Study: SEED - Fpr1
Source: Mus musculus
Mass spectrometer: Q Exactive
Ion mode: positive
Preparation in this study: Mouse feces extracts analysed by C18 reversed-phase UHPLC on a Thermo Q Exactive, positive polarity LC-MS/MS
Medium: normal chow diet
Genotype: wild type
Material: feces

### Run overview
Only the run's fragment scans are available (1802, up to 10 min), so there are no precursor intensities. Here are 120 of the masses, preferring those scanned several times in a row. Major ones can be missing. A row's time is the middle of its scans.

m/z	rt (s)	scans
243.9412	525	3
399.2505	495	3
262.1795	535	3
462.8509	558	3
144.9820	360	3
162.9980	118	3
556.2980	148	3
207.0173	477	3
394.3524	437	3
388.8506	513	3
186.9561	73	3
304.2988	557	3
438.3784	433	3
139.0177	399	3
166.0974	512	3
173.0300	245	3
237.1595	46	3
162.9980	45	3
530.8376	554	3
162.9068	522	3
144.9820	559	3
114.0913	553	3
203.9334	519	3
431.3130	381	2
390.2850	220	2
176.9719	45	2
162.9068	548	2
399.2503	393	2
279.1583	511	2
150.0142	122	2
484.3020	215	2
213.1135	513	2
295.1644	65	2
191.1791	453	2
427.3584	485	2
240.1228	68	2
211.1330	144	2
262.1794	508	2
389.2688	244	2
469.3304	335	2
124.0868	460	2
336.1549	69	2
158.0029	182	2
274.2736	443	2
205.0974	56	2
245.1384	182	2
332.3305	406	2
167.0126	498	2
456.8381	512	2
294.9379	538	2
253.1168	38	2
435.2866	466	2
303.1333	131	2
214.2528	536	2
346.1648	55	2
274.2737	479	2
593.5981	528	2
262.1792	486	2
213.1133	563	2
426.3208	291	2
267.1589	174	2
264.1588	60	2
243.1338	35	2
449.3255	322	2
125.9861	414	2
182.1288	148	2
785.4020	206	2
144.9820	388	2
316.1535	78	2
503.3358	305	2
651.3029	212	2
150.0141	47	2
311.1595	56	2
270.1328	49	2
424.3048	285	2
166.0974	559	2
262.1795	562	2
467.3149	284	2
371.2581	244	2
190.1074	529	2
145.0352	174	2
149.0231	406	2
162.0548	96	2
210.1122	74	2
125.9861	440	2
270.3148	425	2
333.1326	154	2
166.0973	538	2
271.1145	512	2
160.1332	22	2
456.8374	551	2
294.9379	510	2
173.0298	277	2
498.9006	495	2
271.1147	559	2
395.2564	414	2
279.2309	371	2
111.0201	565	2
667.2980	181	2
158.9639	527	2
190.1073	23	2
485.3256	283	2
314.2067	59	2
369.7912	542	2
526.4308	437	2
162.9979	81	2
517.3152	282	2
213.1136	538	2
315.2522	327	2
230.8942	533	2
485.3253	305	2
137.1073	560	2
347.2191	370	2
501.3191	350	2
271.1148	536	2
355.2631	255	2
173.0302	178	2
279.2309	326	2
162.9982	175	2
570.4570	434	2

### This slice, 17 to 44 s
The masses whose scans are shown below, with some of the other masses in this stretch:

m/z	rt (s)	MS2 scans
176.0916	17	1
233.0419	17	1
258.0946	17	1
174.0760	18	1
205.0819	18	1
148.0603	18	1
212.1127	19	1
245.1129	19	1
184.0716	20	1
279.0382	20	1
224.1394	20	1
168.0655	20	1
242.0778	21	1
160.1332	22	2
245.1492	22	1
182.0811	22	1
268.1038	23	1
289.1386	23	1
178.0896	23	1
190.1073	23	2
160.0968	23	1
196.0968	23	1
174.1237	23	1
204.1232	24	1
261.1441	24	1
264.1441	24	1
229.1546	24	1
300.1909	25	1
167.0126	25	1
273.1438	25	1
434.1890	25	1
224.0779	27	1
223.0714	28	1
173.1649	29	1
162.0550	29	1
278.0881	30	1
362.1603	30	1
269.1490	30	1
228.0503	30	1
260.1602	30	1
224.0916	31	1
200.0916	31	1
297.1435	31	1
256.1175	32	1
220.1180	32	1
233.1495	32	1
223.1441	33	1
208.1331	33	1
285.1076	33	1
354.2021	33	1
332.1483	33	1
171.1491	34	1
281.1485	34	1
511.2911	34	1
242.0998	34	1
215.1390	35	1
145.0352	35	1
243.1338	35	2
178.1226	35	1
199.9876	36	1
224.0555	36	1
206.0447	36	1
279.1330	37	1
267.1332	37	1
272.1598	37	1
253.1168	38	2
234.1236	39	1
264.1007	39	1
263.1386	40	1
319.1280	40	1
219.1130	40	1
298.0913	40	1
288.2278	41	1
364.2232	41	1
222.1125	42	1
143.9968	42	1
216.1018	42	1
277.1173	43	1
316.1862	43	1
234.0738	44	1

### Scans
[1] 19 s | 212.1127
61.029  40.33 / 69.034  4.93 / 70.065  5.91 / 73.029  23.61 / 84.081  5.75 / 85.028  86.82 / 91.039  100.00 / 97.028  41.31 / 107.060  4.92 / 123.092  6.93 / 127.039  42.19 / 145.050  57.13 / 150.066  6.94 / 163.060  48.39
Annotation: [M+NH4]+ of C7H14O6; probably Methyl beta-galactoside, COC1OC(CO)C(O)C(O)C1O or a near isomer. Class: Organooxygen compounds.
Annotated peaks:
  m/z 163.060 C6H11O5+
  m/z 145.050 C6H9O4+
  m/z 127.039 C6H7O3+
  m/z 97.028 C5H5O2+
  m/z 91.039 C3H7O3+
  m/z 85.028 C4H5O2+
  m/z 73.029 C3H5O2+
  m/z 69.034 C4H5O+
  m/z 61.029 C2H5O2+

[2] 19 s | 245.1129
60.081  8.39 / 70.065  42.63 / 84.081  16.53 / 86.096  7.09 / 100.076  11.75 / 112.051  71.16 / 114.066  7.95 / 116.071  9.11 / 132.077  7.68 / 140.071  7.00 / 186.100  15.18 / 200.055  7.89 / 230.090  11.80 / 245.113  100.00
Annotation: Likely formula C10H16N2O5 ([M+H]+, ion C10H17N2O5+). Class: Carboxylic acids and derivatives.
Ranked candidates for C10H16N2O5 [M+H]+:
  Prolylglutamic acid, O=C(O)CCC(NC(=O)C1CCCN1)C(=O)O (0.23)
  Glu-Pro, NC(CCC(=O)O)C(=O)N1CCCC1C(=O)O (0.04)
  not listed (0.73)
Annotated peaks:
  m/z 245.113 precursor
  m/z 230.090 C9H14N2O5+•
  m/z 200.055 C8H10NO5+ (C2H7N lost)
  m/z 140.071 C7H10NO2+
  m/z 116.071 C5H10NO2+
  m/z 100.076 C5H10NO+
  m/z 86.096 C5H12N+
  m/z 84.081 C5H10N+
  m/z 70.065 C4H8N+
  m/z 60.081 C3H10N+

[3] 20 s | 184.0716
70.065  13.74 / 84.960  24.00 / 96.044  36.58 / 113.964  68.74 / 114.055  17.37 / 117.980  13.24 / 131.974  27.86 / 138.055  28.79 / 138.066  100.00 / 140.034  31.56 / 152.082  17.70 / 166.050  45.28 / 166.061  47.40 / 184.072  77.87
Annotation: Likely formula C7H9N3O3 ([M+H]+, ion C7H10N3O3+).
Ranked candidates for C7H9N3O3 [M+H]+:
  Cc1nc(N)[nH]c(=O)c1CC(=O)O (0.10)
  not listed (0.90)
Annotated peaks:
  m/z 184.072 precursor
  m/z 166.061 C7H8N3O2+ (H2O lost)
  m/z 140.034 C6H6NO3+ (CH4N2 lost)
  m/z 138.066 C6H8N3O+ (CH2O2 lost)
  m/z 114.055 C5H8NO2+ (C2H2N2O lost)
  m/z 96.044 C5H6NO+ (C2H4N2O2 lost)
  m/z 70.065 C4H8N+

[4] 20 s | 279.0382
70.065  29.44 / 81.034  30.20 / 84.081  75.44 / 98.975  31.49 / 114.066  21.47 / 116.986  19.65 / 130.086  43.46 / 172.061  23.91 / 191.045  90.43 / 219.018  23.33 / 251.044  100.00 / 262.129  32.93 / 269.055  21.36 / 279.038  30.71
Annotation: Neutral losses: CO to 251.044, C2H4O2 to 219.018, C6H10O5 to 116.986, C6H12O6 to 98.975. Low-mass fragments fit 130.086 C6H12NO2+, 114.066 C4H8N3O+, 84.081 C5H10N+, 81.034 C5H5O+, 70.065 C4H8N+. Possible markers: 84.081 (lysine or pipecolate immonium), 70.065 (proline immonium).

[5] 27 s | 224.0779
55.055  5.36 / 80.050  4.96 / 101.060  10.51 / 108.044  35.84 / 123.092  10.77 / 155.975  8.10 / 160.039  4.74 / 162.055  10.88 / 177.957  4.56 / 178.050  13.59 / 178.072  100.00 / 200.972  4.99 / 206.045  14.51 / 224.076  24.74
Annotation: Tentatively N2-Carboxyethyl-guanine, O=C(O)CCNc1nc2nc[nH]c2c(=O)[nH]1 or a related isomer (C8H9N5O3, [M+H]+).
Annotated peaks:
  m/z 224.076 precursor
  m/z 178.072 C7H8N5O+ (CH2O2 lost)
  m/z 108.044 C6H6NO+
  m/z 101.060 C5H9O2+
  m/z 80.050 C5H6N+
  m/z 55.055 C4H7+

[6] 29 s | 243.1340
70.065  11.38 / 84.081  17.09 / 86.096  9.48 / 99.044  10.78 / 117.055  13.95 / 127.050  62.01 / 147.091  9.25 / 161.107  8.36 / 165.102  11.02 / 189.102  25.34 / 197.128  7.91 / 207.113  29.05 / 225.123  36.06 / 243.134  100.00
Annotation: Likely formula C11H18N2O4 ([M+H]+, ion C11H19N2O4+).
Annotated peaks:
  m/z 243.134 precursor
  m/z 225.123 C11H17N2O3+ (H2O lost)
  m/z 207.113 C11H15N2O2+ (2 H2O lost)
  m/z 197.128 C10H17N2O2+ (CH2O2 lost)
  m/z 189.102 C11H13N2O+ (3 H2O lost)
  m/z 165.102 C9H13N2O+ (C2H6O3 lost)
  m/z 161.107 C10H13N2+
  m/z 147.091 C9H11N2+
  m/z 127.050 C5H7N2O2+
  m/z 117.055 C5H9O3+
  m/z 99.044 C5H7O2+
  m/z 86.096 C5H12N+
  m/z 84.081 C5H10N+
  m/z 70.065 C4H8N+

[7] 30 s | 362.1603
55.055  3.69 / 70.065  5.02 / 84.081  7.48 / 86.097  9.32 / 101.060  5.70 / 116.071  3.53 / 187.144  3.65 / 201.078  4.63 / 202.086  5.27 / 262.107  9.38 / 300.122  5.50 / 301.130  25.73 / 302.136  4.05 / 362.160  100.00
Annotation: Low-mass fragments fit 116.071 C5H10NO2+, 101.060 C5H9O2+, 86.097 C5H12N+, 84.081 C5H10N+, 70.065 C4H8N+, 55.055 C4H7+. Possible markers: 84.081 (lysine or pipecolate immonium), 70.065 (proline immonium).

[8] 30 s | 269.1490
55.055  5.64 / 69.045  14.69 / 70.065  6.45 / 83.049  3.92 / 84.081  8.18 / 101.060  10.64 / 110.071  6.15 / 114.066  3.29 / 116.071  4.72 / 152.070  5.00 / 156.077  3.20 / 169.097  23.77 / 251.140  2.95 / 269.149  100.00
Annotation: Best ion formula, uncertain: C13H21N2O4+.
Annotated peaks:
  m/z 269.149 precursor
  m/z 251.140 C13H19N2O3+ (H2O lost)
  m/z 169.097 C8H13N2O2+
  m/z 152.070 C8H10NO2+
  m/z 116.071 C5H10NO2+
  m/z 101.060 C5H9O2+
  m/z 84.081 C5H10N+
  m/z 83.049 C5H7O+
  m/z 70.065 C4H8N+
  m/z 69.045 C3H5N2+
  m/z 55.055 C4H7+

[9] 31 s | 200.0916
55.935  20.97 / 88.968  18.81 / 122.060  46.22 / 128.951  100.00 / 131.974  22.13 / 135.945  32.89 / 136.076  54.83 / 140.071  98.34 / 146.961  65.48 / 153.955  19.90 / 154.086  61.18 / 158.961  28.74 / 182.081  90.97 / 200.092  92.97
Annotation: Likely formula C9H13NO4 ([M+H]+, ion C9H14NO4+).

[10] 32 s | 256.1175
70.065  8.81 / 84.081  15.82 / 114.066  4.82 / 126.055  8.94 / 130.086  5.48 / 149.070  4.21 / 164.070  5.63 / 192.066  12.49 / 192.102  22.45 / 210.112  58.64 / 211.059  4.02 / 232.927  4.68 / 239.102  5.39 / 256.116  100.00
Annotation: Best ion formula, uncertain: C12H18NO5+. Class: Carboxylic acids and derivatives.
Annotated peaks:
  m/z 256.116 precursor
  m/z 210.112 C11H16NO3+ (CH2O2 lost)
  m/z 192.102 C11H14NO2+ (CH2O2 + H2O lost)
  m/z 192.066 C10H10NO3+
  m/z 164.070 C9H10NO2+ (C3H8O3 lost)
  m/z 130.086 C6H12NO2+
  m/z 126.055 C6H8NO2+
  m/z 84.081 C5H10N+
  m/z 70.065 C4H8N+

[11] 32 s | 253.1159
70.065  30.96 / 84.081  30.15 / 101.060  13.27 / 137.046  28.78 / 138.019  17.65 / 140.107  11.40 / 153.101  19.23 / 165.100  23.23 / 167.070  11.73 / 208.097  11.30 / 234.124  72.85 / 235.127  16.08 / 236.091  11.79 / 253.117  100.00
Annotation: Best ion formula, uncertain: C10H18N2NaO4+.
Annotated peaks:
  m/z 253.117 precursor
  m/z 167.070 C9H11O3+
  m/z 165.100 C7H14N2NaO+ (C3H4O3 lost)
  m/z 140.107 C8H14NO+
  m/z 138.019 C6H4NO3+
  m/z 101.060 C5H9O2+
  m/z 84.081 C5H10N+
  m/z 70.065 C4H8N+

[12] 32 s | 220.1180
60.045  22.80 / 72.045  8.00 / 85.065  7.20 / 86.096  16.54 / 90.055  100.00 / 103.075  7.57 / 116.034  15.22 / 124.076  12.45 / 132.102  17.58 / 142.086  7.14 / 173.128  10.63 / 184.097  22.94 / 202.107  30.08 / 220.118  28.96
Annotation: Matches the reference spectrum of pantothenic acid. Formula C9H17NO5, ion [M+H]+, structure CC(C)(CO)C(O)C(=O)NCCC(=O)O. Belongs to Organooxygen compounds.
Annotated peaks:
  m/z 220.118 precursor
  m/z 202.107 C9H16NO4+ (H2O lost)
  m/z 184.097 C9H14NO3+ (2 H2O lost)
  m/z 142.086 C7H12NO2+ (C2H6O3 lost)
  m/z 124.076 C7H10NO+
  m/z 116.034 C4H6NO3+ (*C(=O)NCCC(=O)O)
  m/z 103.075 C5H11O2+ (*C(O)C(C)(C)CO)
  m/z 90.055 C3H8NO2+
  m/z 86.096 C5H12N+
  m/z 85.065 C5H9O+
  m/z 72.045 C3H6NO+

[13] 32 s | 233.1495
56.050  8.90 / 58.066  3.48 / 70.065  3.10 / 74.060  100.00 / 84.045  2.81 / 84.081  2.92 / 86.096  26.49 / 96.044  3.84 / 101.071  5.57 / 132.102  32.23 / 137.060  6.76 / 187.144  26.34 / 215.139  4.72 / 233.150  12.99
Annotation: Likely formula C10H20N2O4 ([M+H]+, ion C10H21N2O4+). Class: Carboxylic acids and derivatives.
Annotated peaks:
  m/z 233.150 precursor
  m/z 215.139 C10H19N2O3+ (H2O lost)
  m/z 187.144 C9H19N2O2+ (CH2O2 lost)
  m/z 137.060 C8H9O2+
  m/z 132.102 C6H14NO2+
  m/z 101.071 C4H9N2O+
  m/z 86.096 C5H12N+
  m/z 74.060 C3H8NO+
  m/z 56.050 C3H6N+

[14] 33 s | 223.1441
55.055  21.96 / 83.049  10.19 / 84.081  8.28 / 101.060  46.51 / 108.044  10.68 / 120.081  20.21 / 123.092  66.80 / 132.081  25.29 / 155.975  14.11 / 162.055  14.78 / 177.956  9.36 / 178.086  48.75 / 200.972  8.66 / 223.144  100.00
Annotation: Best ion formula, uncertain: C12H19N2O2+.
Annotated peaks:
  m/z 223.144 precursor
  m/z 178.086 C10H12NO2+ (C2H7N lost)
  m/z 132.081 C9H10N+ (C3H9NO2 lost)
  m/z 123.092 C7H11N2+
  m/z 120.081 C8H10N+
  m/z 108.044 C6H6NO+
  m/z 101.060 C5H9O2+
  m/z 84.081 C5H10N+
  m/z 83.049 C5H7O+
  m/z 55.055 C4H7+

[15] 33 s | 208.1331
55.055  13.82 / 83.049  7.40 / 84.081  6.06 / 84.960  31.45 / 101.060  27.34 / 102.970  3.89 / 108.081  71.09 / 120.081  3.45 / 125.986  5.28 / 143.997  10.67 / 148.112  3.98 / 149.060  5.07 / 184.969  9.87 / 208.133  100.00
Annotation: Best ion formula, uncertain: C12H18NO2+.
Annotated peaks:
  m/z 208.133 precursor
  m/z 149.060 C9H9O2+ (C3H9N lost)
  m/z 148.112 C10H14N+ (C2H4O2 lost)
  m/z 120.081 C8H10N+ (C4H8O2 lost)
  m/z 108.081 C7H10N+
  m/z 101.060 C5H9O2+
  m/z 84.081 C5H10N+
  m/z 83.049 C5H7O+
  m/z 55.055 C4H7+

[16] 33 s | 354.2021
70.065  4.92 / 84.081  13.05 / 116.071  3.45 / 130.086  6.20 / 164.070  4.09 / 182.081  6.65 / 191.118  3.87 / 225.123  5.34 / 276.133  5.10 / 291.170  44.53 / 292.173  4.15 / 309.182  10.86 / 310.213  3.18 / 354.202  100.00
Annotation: Best ion formula, uncertain: C17H28N3O5+. This spectrum alone may not be enough to confirm it.
Annotated peaks:
  m/z 354.202 precursor
  m/z 310.213 C16H28N3O3+ (CO2 lost)
  m/z 309.182 C16H25N2O4+ (CH3NO lost)
  m/z 291.170 C16H23N2O3+ (CH5NO2 lost)
  m/z 276.133 C14H18N3O3+
  m/z 225.123 C11H17N2O3+
  m/z 191.118 C11H15N2O+
  m/z 182.081 C9H12NO3+
  m/z 164.070 C9H10NO2+
  m/z 130.086 C6H12NO2+
  m/z 116.071 C5H10NO2+
  m/z 84.081 C5H10N+
  m/z 70.065 C4H8N+

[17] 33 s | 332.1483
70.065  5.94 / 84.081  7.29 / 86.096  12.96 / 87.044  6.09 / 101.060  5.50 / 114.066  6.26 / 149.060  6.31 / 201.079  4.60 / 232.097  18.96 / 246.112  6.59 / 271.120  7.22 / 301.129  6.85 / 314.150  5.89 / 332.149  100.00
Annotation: Best ion formula, uncertain: C18H22NO5+. A better scan would help confirm this.
Annotated peaks:
  m/z 332.149 precursor
  m/z 271.120 C16H17NO3+•
  m/z 246.112 C14H16NO3+ (C4H6O2 lost)
  m/z 232.097 C13H14NO3+
  m/z 201.079 C12H11NO2+•
  m/z 149.060 C9H9O2+
  m/z 101.060 C5H9O2+
  m/z 87.044 C4H7O2+
  m/z 86.096 C5H12N+
  m/z 84.081 C5H10N+
  m/z 70.065 C4H8N+

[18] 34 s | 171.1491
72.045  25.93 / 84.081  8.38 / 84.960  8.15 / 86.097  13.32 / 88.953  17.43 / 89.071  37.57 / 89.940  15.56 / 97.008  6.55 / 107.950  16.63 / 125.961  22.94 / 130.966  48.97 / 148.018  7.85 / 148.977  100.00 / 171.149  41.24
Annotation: Best ion formula, uncertain: C9H19N2O+. Much of the strong signal is not assigned to this ion.

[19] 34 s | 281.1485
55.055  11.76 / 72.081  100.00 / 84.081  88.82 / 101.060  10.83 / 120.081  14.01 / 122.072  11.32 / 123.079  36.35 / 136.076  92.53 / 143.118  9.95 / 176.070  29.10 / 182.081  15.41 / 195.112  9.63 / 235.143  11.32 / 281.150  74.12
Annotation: [M+H]+ of C14H20N2O4; probably Val-Tyr, CC(C)C(N)C(=O)NC(Cc1ccc(O)cc1)C(=O)O or a near isomer. Class: Carboxylic acids and derivatives.
Annotated peaks:
  m/z 281.150 precursor
  m/z 235.143 C13H19N2O2+ (CH2O2 lost)
  m/z 195.112 C10H15N2O2+ (C4H6O2 lost)
  m/z 182.081 C9H12NO3+ (C5H9NO lost)
  m/z 176.070 C10H10NO2+
  m/z 143.118 C7H15N2O+
  m/z 136.076 C8H10NO+
  m/z 120.081 C8H10N+
  m/z 101.060 C5H9O2+
  m/z 84.081 C5H10N+
  m/z 72.081 C4H10N+
  m/z 55.055 C4H7+

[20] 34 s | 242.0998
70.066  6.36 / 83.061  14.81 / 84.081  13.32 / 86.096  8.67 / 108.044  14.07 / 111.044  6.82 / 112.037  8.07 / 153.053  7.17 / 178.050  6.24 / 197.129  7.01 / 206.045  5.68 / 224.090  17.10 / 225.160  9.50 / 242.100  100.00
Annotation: Appears at about the same time as scan 12, and the two masses fit one molecule, C9H17NO5, as [M+H]+ there and [M+Na]+ here. So this ion is probably C9H17NNaO5+.
Annotated peaks:
  m/z 242.100 precursor
  m/z 153.053 C6H10NaO3+ (C3H7NO2 lost)
  m/z 112.037 C3H7NNaO2+
  m/z 111.044 C6H7O2+
  m/z 108.044 C6H6NO+
  m/z 86.096 C5H12N+
  m/z 84.081 C5H10N+
  m/z 70.066 C4H8N+

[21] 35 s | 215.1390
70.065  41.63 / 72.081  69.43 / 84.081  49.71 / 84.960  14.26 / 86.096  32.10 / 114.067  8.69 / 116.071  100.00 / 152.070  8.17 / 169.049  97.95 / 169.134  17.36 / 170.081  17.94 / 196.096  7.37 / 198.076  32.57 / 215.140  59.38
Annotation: Comes out with scan 13, and together they fit one molecule, C10H20N2O4, as [M+H]+ there and [M+H-H2O]+ here. So this ion is probably C10H19N2O3+.
Annotated peaks:
  m/z 215.140 precursor
  m/z 170.081 C8H12NO3+ (C2H7N lost)
  m/z 169.134 C9H17N2O+ (CH2O2 lost)
  m/z 152.070 C8H10NO2+
  m/z 116.071 C5H10NO2+ (C5H9NO lost)
  m/z 86.096 C5H12N+
  m/z 84.081 C5H10N+
  m/z 72.081 C4H10N+
  m/z 70.065 C4H8N+

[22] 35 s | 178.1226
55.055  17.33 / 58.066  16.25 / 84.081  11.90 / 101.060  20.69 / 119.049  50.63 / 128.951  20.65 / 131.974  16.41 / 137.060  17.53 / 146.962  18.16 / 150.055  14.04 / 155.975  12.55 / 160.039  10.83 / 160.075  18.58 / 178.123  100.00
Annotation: Likely formula C11H15NO ([M+H]+, ion C11H16NO+).

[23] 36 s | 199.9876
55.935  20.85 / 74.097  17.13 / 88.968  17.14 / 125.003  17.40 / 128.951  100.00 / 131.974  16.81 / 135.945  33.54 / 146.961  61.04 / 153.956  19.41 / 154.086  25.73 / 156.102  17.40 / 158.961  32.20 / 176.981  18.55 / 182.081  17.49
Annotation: Reads as inorganic or metal-containing ion.

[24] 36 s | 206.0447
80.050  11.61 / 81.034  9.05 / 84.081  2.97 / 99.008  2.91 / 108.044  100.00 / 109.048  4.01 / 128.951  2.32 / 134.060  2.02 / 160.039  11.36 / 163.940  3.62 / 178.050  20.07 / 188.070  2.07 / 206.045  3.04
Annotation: The ion is C10H8NO4+.
Annotated peaks:
  m/z 206.045 precursor
  m/z 178.050 C9H8NO3+ (CO lost)
  m/z 160.039 C9H6NO2+ (CH2O2 lost)
  m/z 108.044 C6H6NO+ (C4H2O3 lost)
  m/z 81.034 C5H5O+

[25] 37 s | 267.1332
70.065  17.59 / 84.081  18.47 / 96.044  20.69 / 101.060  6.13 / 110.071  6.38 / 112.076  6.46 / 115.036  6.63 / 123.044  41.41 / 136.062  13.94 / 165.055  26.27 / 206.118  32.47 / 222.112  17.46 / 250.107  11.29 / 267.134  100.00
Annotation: Likely formula C13H18N2O4 ([M+H]+, ion C13H19N2O4+).
Annotated peaks:
  m/z 267.134 precursor
  m/z 250.107 C13H16NO4+ (NH3 lost)
  m/z 222.112 C12H16NO3+ (CH3NO lost)
  m/z 206.118 C12H16NO2+ (CH3NO2 lost)
  m/z 165.055 C9H9O3+
  m/z 123.044 C7H7O2+
  m/z 112.076 C6H10NO+
  m/z 101.060 C5H9O2+
  m/z 96.044 C5H6NO+
  m/z 84.081 C5H10N+
  m/z 70.065 C4H8N+

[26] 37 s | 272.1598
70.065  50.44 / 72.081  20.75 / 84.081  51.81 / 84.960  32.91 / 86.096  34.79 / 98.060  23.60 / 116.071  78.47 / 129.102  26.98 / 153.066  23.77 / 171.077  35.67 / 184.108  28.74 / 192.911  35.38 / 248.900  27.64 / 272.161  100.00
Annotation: Likely formula C12H21N3O4 ([M+H]+, ion C12H22N3O4+). A better scan would help confirm this.
Annotated peaks:
  m/z 272.161 precursor
  m/z 184.108 C8H14N3O2+ (C4H8O2 lost)
  m/z 171.077 C7H11N2O3+
  m/z 153.066 C7H9N2O2+
  m/z 129.102 C6H13N2O+
  m/z 116.071 C5H10NO2+
  m/z 98.060 C5H8NO+
  m/z 86.096 C5H12N+
  m/z 84.081 C5H10N+
  m/z 72.081 C4H10N+
  m/z 70.065 C4H8N+

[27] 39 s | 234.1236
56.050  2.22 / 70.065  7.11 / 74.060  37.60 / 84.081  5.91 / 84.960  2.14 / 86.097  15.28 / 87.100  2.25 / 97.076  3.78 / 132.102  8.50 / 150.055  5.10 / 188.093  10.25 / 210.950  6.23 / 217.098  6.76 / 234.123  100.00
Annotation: Best ion formula, uncertain: C12H16N3O2+.
Annotated peaks:
  m/z 234.123 precursor
  m/z 217.098 C12H13N2O2+ (NH3 lost)
  m/z 150.055 C8H8NO2+ (C4H8N2 lost)
  m/z 97.076 C5H9N2+
  m/z 86.097 C5H12N+
  m/z 84.081 C5H10N+
  m/z 74.060 C3H8NO+
  m/z 70.065 C4H8N+
  m/z 56.050 C3H6N+

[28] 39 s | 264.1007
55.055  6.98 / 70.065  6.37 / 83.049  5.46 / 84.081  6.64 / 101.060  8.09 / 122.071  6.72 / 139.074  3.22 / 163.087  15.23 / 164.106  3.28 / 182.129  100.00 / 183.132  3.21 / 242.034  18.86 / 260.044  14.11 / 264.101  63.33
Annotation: Low-mass fragments fit 122.071 C6H8N3+, 101.060 C5H9O2+, 84.081 C5H10N+, 83.049 C5H7O+, 70.065 C4H8N+, 55.055 C4H7+. Formula candidates: C9H18N3O4S+ 0.22.

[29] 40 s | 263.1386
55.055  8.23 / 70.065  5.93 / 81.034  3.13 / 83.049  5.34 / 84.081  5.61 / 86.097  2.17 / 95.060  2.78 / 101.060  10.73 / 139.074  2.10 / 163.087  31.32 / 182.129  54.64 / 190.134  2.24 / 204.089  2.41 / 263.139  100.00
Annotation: Likely formula C14H18N2O3 ([M+H]+, ion C14H19N2O3+). A better scan would help confirm this.
Annotated peaks:
  m/z 263.139 precursor
  m/z 163.087 C9H11N2O+
  m/z 101.060 C5H9O2+
  m/z 95.060 C5H7N2+
  m/z 84.081 C5H10N+
  m/z 83.049 C5H7O+
  m/z 81.034 C5H5O+
  m/z 70.065 C4H8N+
  m/z 55.055 C4H7+

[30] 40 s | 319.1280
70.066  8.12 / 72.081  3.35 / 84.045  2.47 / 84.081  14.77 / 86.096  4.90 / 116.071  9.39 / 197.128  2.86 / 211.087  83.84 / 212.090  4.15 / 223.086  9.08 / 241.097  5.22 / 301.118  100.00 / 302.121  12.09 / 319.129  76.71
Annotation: Likely formula C16H18N2O5 ([M+H]+, ion C16H19N2O5+).
Ranked candidates for C16H18N2O5 [M+H]+:
  1-(9H-pyrido[3,4-b]indol-1-yl)pentane-1,2,3,4,5-pentol, OCC(O)C(O)C(O)C(O)c1nccc2c1[nH]c1ccccc12 (in silico) (0.11)
  OCc1cc2c([nH]c3ccccc32)c(C(O)C(O)C(O)CO)n1 (0.06)
  1-(1H-perimidin-2-yl)pentane-1,2,3,4,5-pentol, OCC(O)C(O)C(O)C(O)C1=Nc2cccc3cccc(c23)N1 (0.04)
  not listed (0.79)
Annotated peaks:
  m/z 319.129 precursor
  m/z 301.118 C16H17N2O4+ (H2O lost)
  m/z 241.097 C14H13N2O2+ (C2H6O3 lost)
  m/z 223.086 C14H11N2O+
  m/z 211.087 C13H11N2O+
  m/z 116.071 C5H10NO2+
  m/z 86.096 C5H12N+
  m/z 84.081 C5H10N+
  m/z 70.066 C4H8N+

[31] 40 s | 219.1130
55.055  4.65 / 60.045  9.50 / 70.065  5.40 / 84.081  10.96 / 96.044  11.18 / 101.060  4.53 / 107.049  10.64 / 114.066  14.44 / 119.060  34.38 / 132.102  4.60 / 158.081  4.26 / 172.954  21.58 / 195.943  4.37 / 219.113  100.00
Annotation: Best ion formula, uncertain: C12H15N2O2+.
Annotated peaks:
  m/z 219.113 precursor
  m/z 119.060 C7H7N2+
  m/z 107.049 C7H7O+
  m/z 101.060 C5H9O2+
  m/z 96.044 C5H6NO+
  m/z 84.081 C5H10N+
  m/z 70.065 C4H8N+
  m/z 60.045 C2H6NO+
  m/z 55.055 C4H7+

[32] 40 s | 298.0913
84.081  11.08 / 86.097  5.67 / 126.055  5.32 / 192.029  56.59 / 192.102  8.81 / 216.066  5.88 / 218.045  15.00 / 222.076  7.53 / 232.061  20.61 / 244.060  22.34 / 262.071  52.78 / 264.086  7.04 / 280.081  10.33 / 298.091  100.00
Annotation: Likely formula C13H15NO7 ([M+H]+, ion C13H16NO7+).
Annotated peaks:
  m/z 298.091 precursor
  m/z 280.081 C13H14NO6+ (H2O lost)
  m/z 262.071 C13H12NO5+ (2 H2O lost)
  m/z 244.060 C13H10NO4+ (3 H2O lost)
  m/z 232.061 C12H10NO4+
  m/z 222.076 C11H12NO4+ (C2H4O3 lost)
  m/z 218.045 C11H8NO4+
  m/z 216.066 C12H10NO3+
  m/z 192.102 C11H14NO2+
  m/z 192.029 C9H6NO4+
  m/z 126.055 C6H8NO2+
  m/z 86.097 C5H12N+
  m/z 84.081 C5H10N+

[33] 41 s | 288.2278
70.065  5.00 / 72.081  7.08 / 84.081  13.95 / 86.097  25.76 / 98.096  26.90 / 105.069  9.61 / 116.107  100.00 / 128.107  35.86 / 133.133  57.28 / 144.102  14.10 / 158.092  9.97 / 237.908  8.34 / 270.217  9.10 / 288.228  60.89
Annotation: Likely formula C14H29N3O3 ([M+H]+, ion C14H30N3O3+). Class: Carboxylic acids and derivatives.
Annotated peaks:
  m/z 288.228 precursor
  m/z 270.217 C14H28N3O2+ (H2O lost)
  m/z 158.092 C6H12N3O2+
  m/z 144.102 C7H14NO2+
  m/z 133.133 C6H17N2O+
  m/z 128.107 C7H14NO+
  m/z 116.107 C6H14NO+
  m/z 105.069 C8H9+
  m/z 98.096 C6H12N+
  m/z 86.097 C5H12N+
  m/z 84.081 C5H10N+
  m/z 72.081 C4H10N+
  m/z 70.065 C4H8N+

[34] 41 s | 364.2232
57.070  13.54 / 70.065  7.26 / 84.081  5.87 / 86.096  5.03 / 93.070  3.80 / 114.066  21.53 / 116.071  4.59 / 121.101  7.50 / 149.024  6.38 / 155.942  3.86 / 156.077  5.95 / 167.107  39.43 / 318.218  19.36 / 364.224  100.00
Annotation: Likely formula C19H29N3O4 ([M+H]+, ion C19H30N3O4+). A better scan would help confirm this.
Annotated peaks:
  m/z 364.224 precursor
  m/z 318.218 C18H28N3O2+ (CH2O2 lost)
  m/z 167.107 C10H15O2+
  m/z 156.077 C6H10N3O2+
  m/z 149.024 C8H5O3+
  m/z 121.101 C9H13+
  m/z 114.066 C4H8N3O+
  m/z 93.070 C7H9+
  m/z 86.096 C5H12N+
  m/z 84.081 C5H10N+
  m/z 70.065 C4H8N+
  m/z 57.070 C4H9+

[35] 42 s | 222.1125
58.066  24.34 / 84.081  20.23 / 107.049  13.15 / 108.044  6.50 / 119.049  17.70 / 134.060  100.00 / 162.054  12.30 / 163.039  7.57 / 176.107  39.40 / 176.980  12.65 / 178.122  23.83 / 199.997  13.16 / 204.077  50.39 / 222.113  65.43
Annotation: Likely formula C12H15NO3 ([M+H]+, ion C12H16NO3+).
Annotated peaks:
  m/z 222.113 precursor
  m/z 204.077 C12H12O3+•
  m/z 178.122 C11H16NO+ (CO2 lost)
  m/z 176.107 C11H14NO+ (CH2O2 lost)
  m/z 163.039 C9H7O3+ (C3H9N lost)
  m/z 162.054 C9H8NO2+ (C3H8O lost)
  m/z 134.060 C8H8NO+ (C4H8O2 lost)
  m/z 119.049 C8H7O+
  m/z 108.044 C6H6NO+
  m/z 107.049 C7H7O+
  m/z 84.081 C5H10N+
  m/z 58.066 C3H8N+

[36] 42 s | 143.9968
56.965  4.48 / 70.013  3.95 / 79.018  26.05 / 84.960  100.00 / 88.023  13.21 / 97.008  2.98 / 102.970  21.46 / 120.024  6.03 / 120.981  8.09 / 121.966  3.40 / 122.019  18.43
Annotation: Reads as inorganic or metal-containing ion. A better scan would help confirm this.

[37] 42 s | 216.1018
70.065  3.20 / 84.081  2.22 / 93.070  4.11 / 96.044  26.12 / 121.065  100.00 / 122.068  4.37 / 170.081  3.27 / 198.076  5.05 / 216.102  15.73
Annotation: Likely formula C13H13NO2 ([M+H]+, ion C13H14NO2+).
Ranked candidates for C13H14NO2 [M]+:
  Oc1ccc(CC[n+]2cccc(O)c2)cc1 (in silico) (0.19)
  not listed (0.81)
Annotated peaks:
  m/z 216.102 precursor
  m/z 121.065 C8H9O+ (C5H5NO lost)
  m/z 96.044 C5H6NO+
  m/z 93.070 C7H9+

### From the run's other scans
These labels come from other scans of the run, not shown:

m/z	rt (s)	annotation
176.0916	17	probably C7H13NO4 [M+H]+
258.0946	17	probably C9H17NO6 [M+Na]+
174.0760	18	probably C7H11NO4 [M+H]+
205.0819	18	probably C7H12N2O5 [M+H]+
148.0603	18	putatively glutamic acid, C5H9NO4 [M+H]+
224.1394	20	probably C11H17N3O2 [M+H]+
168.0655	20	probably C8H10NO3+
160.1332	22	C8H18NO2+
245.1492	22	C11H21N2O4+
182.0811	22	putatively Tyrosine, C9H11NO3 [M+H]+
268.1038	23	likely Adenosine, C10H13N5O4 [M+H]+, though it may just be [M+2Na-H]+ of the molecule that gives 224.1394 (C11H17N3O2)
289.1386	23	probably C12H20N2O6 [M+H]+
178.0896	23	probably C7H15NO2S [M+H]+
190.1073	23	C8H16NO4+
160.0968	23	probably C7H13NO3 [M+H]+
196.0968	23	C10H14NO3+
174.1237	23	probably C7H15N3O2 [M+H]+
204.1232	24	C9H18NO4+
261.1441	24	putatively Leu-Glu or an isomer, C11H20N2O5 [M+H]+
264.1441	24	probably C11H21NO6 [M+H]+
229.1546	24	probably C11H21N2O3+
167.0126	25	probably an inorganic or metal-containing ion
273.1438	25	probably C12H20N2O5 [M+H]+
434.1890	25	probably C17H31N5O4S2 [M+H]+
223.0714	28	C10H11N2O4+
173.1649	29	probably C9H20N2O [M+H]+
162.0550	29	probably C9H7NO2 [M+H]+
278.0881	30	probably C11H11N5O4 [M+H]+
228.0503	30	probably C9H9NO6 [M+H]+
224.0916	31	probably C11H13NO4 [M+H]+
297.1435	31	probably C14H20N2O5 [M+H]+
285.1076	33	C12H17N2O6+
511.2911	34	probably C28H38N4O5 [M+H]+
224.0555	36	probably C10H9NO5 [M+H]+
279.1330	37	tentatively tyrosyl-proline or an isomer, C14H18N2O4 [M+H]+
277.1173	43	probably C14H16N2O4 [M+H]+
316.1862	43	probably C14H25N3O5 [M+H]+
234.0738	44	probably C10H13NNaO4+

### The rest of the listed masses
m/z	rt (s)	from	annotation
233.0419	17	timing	probably [M+K]+ of the molecule that gives 212.1127 (likely Methyl beta-galactoside or an isomer)
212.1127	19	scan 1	likely Methyl beta-galactoside or an isomer, C7H14O6 [M+NH4]+
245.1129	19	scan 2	probably C10H16N2O5 [M+H]+
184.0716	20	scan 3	probably C7H9N3O3 [M+H]+
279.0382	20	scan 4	not assigned
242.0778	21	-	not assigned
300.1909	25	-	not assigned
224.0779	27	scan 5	tentatively N2-Carboxyethyl-guanine or an isomer, C8H9N5O3 [M+H]+
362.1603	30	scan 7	not assigned
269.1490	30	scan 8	tentatively C13H21N2O4+
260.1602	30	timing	probably [M+NH4]+ of the molecule that gives 243.1338 (C11H18N2O4)
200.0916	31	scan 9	probably C9H13NO4 [M+H]+
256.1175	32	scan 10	tentatively C12H18NO5+
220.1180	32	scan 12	putatively pantothenic acid, C9H17NO5 [M+H]+
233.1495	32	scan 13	probably C10H20N2O4 [M+H]+
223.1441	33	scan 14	tentatively C12H19N2O2+
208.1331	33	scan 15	tentatively C12H18NO2+
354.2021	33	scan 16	tentatively C17H28N3O5+
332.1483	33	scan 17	tentatively C18H22NO5+
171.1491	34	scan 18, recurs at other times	tentatively C9H19N2O+ (the spectrum may be mixed) (perhaps background, or a peak's tail)
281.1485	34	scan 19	likely Val-Tyr or an isomer, C14H20N2O4 [M+H]+
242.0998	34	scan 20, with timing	probably [M+Na]+ of the molecule that gives 220.1180 (putatively pantothenic acid)
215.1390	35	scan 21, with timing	probably [M+H-H2O]+ of the molecule that gives 233.1495 (C10H20N2O4)
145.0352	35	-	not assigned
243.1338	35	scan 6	probably C11H18N2O4 [M+H]+
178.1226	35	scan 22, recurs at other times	probably C11H15NO [M+H]+ (perhaps background, or a peak's tail)
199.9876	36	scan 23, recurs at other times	probably an inorganic or metal-containing ion (perhaps background, or a peak's tail)
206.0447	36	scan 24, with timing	probably [M+H-H2O]+ of the molecule that gives 224.0555 (C10H9NO5)
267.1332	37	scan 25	probably C13H18N2O4 [M+H]+
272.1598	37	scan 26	probably C12H21N3O4 [M+H]+
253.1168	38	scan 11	tentatively C10H18N2NaO4+
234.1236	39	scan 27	tentatively C12H16N3O2+
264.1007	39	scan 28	not assigned
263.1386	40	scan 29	probably C14H18N2O3 [M+H]+
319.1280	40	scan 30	probably C16H18N2O5 [M+H]+
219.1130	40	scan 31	tentatively C12H15N2O2+
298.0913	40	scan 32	probably C13H15NO7 [M+H]+
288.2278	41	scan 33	probably C14H29N3O3 [M+H]+
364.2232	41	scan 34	probably C19H29N3O4 [M+H]+
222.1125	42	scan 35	probably C12H15NO3 [M+H]+
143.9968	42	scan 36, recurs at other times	probably an inorganic or metal-containing ion (perhaps background, or a peak's tail)
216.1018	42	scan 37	probably C13H13NO2 [M+H]+

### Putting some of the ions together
- At 19 s, 2 masses probably come from one molecule, likely Methyl beta-galactoside or an isomer (C7H14O6): 212.1127 [M+NH4]+ and 233.0419 [M+K]+.
- At 32 s, 2 masses probably come from one molecule, putatively pantothenic acid (C9H17NO5): 220.1180 [M+H]+ and 242.0998 [M+Na]+.
- At 32 s, 2 masses probably come from one molecule, C10H20N2O4: 233.1495 [M+H]+ and 215.1390 [M+H-H2O]+.
- At 35 s, 2 masses probably come from one molecule, C11H18N2O4: 243.1338 [M+H]+ and 260.1602 [M+NH4]+.
- At 36 s, 2 masses probably come from one molecule, C10H9NO5: 224.0555 [M+H]+ and 206.0447 [M+H-H2O]+.